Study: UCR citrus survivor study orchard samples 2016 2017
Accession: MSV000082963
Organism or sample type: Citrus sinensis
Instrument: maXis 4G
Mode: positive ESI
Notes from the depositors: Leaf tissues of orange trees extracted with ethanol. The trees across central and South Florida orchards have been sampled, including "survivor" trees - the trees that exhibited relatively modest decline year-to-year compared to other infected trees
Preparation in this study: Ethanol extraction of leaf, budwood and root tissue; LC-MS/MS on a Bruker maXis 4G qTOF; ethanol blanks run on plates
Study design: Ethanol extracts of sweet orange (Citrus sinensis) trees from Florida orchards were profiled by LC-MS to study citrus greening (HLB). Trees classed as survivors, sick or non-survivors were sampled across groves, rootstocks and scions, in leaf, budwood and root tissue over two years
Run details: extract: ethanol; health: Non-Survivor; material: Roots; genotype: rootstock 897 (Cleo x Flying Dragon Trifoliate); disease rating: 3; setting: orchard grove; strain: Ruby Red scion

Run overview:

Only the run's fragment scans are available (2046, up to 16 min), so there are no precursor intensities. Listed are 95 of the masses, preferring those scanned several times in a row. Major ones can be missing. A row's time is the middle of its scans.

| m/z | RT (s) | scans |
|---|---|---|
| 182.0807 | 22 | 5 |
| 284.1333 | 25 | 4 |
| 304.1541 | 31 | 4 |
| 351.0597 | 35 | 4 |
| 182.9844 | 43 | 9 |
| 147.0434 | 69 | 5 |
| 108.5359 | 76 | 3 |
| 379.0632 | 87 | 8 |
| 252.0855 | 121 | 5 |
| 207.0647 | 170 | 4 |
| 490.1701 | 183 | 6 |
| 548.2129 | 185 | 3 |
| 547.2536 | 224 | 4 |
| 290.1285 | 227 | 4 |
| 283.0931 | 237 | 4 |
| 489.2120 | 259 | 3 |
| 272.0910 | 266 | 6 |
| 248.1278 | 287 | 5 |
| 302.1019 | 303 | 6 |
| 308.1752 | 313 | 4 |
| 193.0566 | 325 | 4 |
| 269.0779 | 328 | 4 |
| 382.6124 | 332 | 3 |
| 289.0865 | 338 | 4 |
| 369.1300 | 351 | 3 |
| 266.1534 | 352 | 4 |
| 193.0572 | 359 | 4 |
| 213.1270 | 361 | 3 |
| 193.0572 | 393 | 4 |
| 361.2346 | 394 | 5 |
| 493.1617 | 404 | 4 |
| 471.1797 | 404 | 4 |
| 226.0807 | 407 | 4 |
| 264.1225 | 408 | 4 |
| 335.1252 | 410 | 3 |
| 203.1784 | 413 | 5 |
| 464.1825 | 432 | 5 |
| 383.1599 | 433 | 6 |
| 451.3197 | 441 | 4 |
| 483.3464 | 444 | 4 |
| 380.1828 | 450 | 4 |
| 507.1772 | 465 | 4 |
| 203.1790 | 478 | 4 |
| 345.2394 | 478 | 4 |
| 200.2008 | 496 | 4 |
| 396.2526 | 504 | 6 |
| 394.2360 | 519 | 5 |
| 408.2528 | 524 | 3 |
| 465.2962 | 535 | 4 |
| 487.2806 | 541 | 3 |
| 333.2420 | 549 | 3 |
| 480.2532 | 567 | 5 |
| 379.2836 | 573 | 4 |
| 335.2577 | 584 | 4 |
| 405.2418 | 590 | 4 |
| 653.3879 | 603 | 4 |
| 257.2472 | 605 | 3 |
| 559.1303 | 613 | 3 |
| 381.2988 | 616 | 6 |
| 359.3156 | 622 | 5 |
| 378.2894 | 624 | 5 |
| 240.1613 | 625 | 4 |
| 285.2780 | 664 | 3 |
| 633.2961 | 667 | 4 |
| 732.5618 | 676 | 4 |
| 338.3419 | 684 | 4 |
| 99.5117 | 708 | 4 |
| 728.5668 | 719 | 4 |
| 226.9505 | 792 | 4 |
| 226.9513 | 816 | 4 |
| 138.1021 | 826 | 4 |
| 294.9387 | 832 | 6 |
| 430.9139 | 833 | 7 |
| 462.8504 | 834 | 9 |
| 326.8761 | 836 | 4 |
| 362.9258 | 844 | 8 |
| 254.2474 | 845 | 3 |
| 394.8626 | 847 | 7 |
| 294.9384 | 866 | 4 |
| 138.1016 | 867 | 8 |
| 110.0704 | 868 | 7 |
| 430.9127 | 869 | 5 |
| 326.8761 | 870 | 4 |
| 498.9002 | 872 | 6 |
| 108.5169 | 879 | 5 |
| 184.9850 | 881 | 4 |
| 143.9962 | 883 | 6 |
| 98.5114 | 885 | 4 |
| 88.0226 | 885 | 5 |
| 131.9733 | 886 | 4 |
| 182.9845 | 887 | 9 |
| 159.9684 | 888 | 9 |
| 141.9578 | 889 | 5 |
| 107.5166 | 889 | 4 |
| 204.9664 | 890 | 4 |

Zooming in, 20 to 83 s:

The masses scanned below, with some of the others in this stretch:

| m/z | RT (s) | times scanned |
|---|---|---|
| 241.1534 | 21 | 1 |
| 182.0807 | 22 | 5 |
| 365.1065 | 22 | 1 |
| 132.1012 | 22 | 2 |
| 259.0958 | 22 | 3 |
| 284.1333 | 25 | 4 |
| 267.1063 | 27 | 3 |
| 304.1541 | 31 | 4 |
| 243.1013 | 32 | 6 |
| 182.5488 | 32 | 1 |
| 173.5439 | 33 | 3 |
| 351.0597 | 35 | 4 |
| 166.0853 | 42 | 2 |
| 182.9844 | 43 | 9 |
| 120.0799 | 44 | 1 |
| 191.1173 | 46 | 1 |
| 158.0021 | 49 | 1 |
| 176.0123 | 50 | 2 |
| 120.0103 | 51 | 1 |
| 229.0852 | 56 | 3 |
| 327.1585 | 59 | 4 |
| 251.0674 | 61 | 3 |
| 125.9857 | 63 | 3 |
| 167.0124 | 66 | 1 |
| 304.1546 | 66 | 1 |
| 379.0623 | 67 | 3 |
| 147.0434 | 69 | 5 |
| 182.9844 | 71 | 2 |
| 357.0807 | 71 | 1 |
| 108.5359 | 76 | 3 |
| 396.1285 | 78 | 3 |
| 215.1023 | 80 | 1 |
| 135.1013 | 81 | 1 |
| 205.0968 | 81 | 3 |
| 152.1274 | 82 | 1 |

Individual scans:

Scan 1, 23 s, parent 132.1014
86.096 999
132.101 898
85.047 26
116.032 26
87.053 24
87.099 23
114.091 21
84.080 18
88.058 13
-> Likely formula C6H13NO2 ([M+H]+, ion C6H14NO2+). (p = 0.99). Likely class: Carboxylic acids and derivatives.
Ranked candidates for C6H13NO2 [M+H]+: 2-(propylamino)propanoic acid, CCCNC(C)C(=O)O: 10%; Leucine, CC(C)CC(N)C(=O)O: 9%; something else: 81%
Peak formulas, by exact mass: 86.096: C5H12N+; 132.101: C6H14NO2+ (precursor)

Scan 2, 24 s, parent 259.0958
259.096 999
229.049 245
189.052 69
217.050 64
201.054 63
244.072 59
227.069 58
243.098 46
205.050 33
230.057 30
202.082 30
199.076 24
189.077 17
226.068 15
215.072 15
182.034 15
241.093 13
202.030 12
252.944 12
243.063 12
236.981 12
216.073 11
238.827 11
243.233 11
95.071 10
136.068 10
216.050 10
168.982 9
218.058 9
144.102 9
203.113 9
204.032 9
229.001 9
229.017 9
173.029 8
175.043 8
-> The ion is C15H15O4+. (p = 1.00).
Peak formulas, by exact mass: 199.076: C13H11O2+; 201.054: C12H9O3+; 205.050: C11H9O4+; 217.050: C12H9O4+; 227.069: C14H11O3+; 229.049: C13H9O4+; 243.063: C14H11O4+; 259.096: C15H15O4+ (precursor)

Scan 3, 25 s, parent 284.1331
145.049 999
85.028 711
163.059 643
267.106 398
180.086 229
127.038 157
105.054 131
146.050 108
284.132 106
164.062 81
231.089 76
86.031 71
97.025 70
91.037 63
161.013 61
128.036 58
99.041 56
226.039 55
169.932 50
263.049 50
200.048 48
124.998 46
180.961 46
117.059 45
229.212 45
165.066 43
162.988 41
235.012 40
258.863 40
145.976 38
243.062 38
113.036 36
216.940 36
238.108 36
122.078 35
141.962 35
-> The ion is C10H22NO8+. (p = 0.99).
Peak formulas, by exact mass: 85.028: C4H5O2+; 105.054: C4H9O3+; 127.038: C6H7O3+; 145.049: C6H9O4+; 163.059: C6H11O5+; 180.086: C6H14NO5+; 267.106: C10H19O8+; 284.132: C10H22NO8+ (precursor)

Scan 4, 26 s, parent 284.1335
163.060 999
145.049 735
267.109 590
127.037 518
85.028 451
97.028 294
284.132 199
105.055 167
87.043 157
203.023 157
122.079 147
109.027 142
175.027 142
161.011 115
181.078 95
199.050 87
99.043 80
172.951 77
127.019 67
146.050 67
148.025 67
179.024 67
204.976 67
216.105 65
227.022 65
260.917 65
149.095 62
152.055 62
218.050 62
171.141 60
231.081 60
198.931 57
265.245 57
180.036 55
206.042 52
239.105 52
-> Likely formula C10H18O8 ([M+NH4]+, ion C10H22NO8+). (p = 0.94).
Peak formulas, by exact mass: 85.028: C4H5O2+; 87.043: C4H7O2+; 97.028: C5H5O2+; 99.043: C5H7O2+; 105.055: C4H9O3+; 109.027: C6H5O2+; 145.049: C6H9O4+; 152.055: C4H10NO5+; 163.060: C6H11O5+; 284.132: C10H22NO8+ (precursor)

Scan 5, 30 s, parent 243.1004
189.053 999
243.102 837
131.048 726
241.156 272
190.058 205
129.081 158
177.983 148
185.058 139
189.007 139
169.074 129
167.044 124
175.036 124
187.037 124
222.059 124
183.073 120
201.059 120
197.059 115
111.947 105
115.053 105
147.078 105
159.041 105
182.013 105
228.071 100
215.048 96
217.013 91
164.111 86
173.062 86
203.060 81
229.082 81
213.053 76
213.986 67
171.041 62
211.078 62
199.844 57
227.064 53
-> The ion is C15H15O3+. (p = 0.93). Likely class: Coumarins and derivatives.
Ranked candidates: Meranzin, COc1ccc2ccc(=O)oc2c1CC(O)C(C)(C)O as [M+H-2H2O]+: 10%; Auraptenol, C=C(C)C(O)Cc1c(OC)ccc2ccc(=O)oc12 as [M+H-H2O]+: 6%; Micromarin F, COc1ccc2ccc(=O)oc2c1CC=C(C)CO as [M+H-H2O]+: 5%; something else: 79%
Peak formulas, by exact mass: 115.053: C9H7+; 131.048: C9H7O+; 185.058: C12H9O2+; 187.037: C11H7O3+; 189.053: C11H9O3+; 197.059: C13H9O2+; 213.053: C13H9O3+; 243.102: C15H15O3+ (precursor)

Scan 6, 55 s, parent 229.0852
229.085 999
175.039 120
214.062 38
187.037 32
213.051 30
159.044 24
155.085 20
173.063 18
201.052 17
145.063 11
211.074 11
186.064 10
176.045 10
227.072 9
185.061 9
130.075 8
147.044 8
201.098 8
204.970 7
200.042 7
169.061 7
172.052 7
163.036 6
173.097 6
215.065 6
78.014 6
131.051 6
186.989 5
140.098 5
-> Likely formula C14H12O3 ([M+H]+, ion C14H13O3+). (p = 0.95).
Ranked candidates for C14H12O3 [M+H]+: Seselin, CC1(C)C=Cc2c(ccc3ccc(=O)oc23)O1: 19%; Xanthyletin, CC1(C)C=Cc2cc3ccc(=O)oc3cc2O1: 11%; something else: 70%
Peak formulas, by exact mass: 145.063: C10H9O+; 147.044: C9H7O2+; 155.085: C12H11+; 159.044: C10H7O2+; 175.039: C10H7O3+; 187.037: C11H7O3+; 211.074: C14H11O2+; 229.085: C14H13O3+ (precursor)

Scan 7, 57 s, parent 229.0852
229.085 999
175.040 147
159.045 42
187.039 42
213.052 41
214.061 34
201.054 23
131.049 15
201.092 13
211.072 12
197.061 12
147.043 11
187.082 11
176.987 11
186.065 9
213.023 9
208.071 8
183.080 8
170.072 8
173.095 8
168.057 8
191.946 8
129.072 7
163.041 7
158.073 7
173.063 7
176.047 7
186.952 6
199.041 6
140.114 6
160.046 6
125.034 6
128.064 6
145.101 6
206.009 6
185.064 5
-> The ion is C14H13O3+. (p = 1.00).
Peak formulas, by exact mass: 131.049: C9H7O+; 147.043: C9H7O2+; 159.045: C10H7O2+; 173.095: C12H13O+; 175.040: C10H7O3+; 183.080: C13H11O+; 187.039: C11H7O3+; 201.054: C12H9O3+; 201.092: C13H13O2+; 213.052: C13H9O3+; 229.085: C14H13O3+ (precursor)

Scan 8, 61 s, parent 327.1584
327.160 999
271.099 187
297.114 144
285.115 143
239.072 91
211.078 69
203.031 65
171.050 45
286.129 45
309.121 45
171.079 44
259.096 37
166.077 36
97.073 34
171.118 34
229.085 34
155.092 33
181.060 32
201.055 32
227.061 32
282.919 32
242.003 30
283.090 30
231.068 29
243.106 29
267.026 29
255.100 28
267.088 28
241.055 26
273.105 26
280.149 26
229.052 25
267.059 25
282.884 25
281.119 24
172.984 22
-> Ion formula probably C20H23O4+.

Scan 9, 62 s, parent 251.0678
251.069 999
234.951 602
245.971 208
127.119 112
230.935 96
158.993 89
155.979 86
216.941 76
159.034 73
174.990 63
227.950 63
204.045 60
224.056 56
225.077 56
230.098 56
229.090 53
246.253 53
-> Ion formula probably C14H12NaO3+. This ion alone may not settle the call.

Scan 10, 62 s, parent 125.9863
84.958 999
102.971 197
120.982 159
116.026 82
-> Likely calcium adduct ion: CaC3H4NO2+. (p = 0.65)

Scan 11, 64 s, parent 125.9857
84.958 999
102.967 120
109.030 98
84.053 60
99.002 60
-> Likely calcium adduct ion: CaC3H4NO2+. A better scan would help confirm this. (p = 0.83)

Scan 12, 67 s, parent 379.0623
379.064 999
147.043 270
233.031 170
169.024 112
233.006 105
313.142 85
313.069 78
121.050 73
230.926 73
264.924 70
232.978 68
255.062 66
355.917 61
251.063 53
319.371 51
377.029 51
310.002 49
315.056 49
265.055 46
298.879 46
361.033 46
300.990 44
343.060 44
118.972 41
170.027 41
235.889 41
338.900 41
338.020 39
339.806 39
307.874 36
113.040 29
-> Ion formula probably C15H16NaO10+. A better scan would help confirm this.

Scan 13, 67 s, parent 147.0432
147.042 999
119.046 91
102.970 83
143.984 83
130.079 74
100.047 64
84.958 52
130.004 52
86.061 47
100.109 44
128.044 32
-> The ion is C9H7O2+. A better scan would help confirm this.

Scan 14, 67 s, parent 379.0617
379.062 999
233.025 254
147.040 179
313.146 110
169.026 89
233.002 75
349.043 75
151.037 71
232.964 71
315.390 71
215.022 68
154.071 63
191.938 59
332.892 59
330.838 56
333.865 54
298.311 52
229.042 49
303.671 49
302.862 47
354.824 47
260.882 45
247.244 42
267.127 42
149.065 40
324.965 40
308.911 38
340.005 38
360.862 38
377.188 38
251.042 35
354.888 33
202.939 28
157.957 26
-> Ion formula probably C15H16NaO10+. A better scan would help confirm this.

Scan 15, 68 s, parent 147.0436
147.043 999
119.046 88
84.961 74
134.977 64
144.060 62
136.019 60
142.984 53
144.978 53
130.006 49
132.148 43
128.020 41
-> The ion is C9H7O2+. A better scan would help confirm this.

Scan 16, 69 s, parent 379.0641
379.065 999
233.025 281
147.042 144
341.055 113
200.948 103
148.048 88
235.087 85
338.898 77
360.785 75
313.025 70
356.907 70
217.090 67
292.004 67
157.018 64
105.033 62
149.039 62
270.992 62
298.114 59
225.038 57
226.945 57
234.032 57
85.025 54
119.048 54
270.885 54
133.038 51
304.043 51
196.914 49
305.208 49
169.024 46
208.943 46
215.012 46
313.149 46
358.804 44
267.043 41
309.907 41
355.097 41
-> Ion formula probably C15H16NaO10+. A better scan would help confirm this.

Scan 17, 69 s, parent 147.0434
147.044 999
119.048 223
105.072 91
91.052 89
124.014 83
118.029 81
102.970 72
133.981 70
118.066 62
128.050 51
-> The ion is C9H7O2+.

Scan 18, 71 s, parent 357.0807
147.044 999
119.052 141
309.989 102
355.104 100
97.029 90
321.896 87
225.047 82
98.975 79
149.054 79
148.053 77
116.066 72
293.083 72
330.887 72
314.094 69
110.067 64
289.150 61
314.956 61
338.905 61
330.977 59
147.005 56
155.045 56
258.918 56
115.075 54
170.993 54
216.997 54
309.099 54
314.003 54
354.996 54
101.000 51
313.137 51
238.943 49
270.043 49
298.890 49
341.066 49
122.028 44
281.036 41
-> Likely Coumaroyl + C6H9O8, O=C(C=Cc1ccc(O)cc1)OC(C(=O)O)C(O)C(O)C(O)C(=O)O (C15H16O10, [M+H]+). A better scan would help confirm this. (p = 0.75).
Ranked candidates for C15H16O10 [M+H]+: Coumaroyl + C6H9O8, O=C(C=Cc1ccc(O)cc1)OC(C(=O)O)C(O)C(O)C(O)C(=O)O: 75%; something else: 25%
Peak formulas, by exact mass: 97.029: C5H5O2+; 115.075: C6H11O2+; 147.044: C9H7O2+ coumaroyl acylium; 216.997: C7H5O8+

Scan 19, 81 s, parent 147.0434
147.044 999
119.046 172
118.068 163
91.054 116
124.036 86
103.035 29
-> The ion is C9H7O2+. A better scan would help confirm this.

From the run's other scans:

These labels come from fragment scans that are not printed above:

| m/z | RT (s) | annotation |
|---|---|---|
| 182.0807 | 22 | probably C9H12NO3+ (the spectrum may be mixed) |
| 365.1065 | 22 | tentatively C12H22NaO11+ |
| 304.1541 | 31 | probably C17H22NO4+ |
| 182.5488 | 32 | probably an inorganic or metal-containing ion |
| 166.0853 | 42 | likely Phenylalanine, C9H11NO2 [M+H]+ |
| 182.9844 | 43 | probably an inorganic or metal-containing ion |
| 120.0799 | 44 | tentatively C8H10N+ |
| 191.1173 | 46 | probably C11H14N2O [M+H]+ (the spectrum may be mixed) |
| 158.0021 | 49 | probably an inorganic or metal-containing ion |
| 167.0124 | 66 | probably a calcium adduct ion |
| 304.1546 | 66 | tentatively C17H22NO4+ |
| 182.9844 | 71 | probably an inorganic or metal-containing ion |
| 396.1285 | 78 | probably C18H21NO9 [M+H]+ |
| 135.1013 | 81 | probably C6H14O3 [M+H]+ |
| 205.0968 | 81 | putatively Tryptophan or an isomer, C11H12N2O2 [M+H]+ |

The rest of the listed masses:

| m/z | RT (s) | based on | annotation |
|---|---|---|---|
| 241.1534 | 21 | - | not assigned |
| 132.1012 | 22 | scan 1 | probably C6H13NO2 [M+H]+ |
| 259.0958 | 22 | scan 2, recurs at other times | C15H15O4+ (perhaps background, or a peak's tail) |
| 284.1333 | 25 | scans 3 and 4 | probably C10H18O8 [M+NH4]+ |
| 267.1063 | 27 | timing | probably [M+H]+ of the molecule that gives 284.1333 (C10H18O8) |
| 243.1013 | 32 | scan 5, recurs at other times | C15H15O3+ (perhaps background, or a peak's tail) |
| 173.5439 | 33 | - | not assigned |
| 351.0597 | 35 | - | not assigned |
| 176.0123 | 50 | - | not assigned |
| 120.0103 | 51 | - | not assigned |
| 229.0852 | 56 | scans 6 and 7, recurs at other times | probably C14H12O3 [M+H]+ (perhaps background, or a peak's tail) |
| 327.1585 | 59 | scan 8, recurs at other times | tentatively C20H23O4+ (perhaps background, or a peak's tail) |
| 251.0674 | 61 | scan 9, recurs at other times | tentatively C14H12NaO3+ (perhaps background, or a peak's tail) |
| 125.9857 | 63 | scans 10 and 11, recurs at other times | probably a calcium adduct ion (perhaps background, or a peak's tail) |
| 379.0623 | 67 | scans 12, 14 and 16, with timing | probably [M+Na]+ of the molecule that gives 357.0807 (likely Coumaroyl + C6H9O8) |
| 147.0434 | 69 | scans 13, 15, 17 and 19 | probably C9H7O2+ |
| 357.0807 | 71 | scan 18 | likely Coumaroyl + C6H9O8, C15H16O10 [M+H]+ |
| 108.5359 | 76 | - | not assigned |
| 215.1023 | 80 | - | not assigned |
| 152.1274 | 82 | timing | probably [M+NH4]+ of the molecule that gives 135.1013 (C6H14O3) |

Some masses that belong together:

- At 25 s, 2 masses probably come from one molecule, C10H18O8: 284.1333 [M+NH4]+ and 267.1063 [M+H]+.
- At 71 s, 2 masses probably come from one molecule, likely Coumaroyl + C6H9O8 (C15H16O10): 357.0807 [M+H]+ and 379.0623 [M+Na]+.
- At 81 s, 2 masses probably come from one molecule, C6H14O3: 135.1013 [M+H]+ and 152.1274 [M+NH4]+.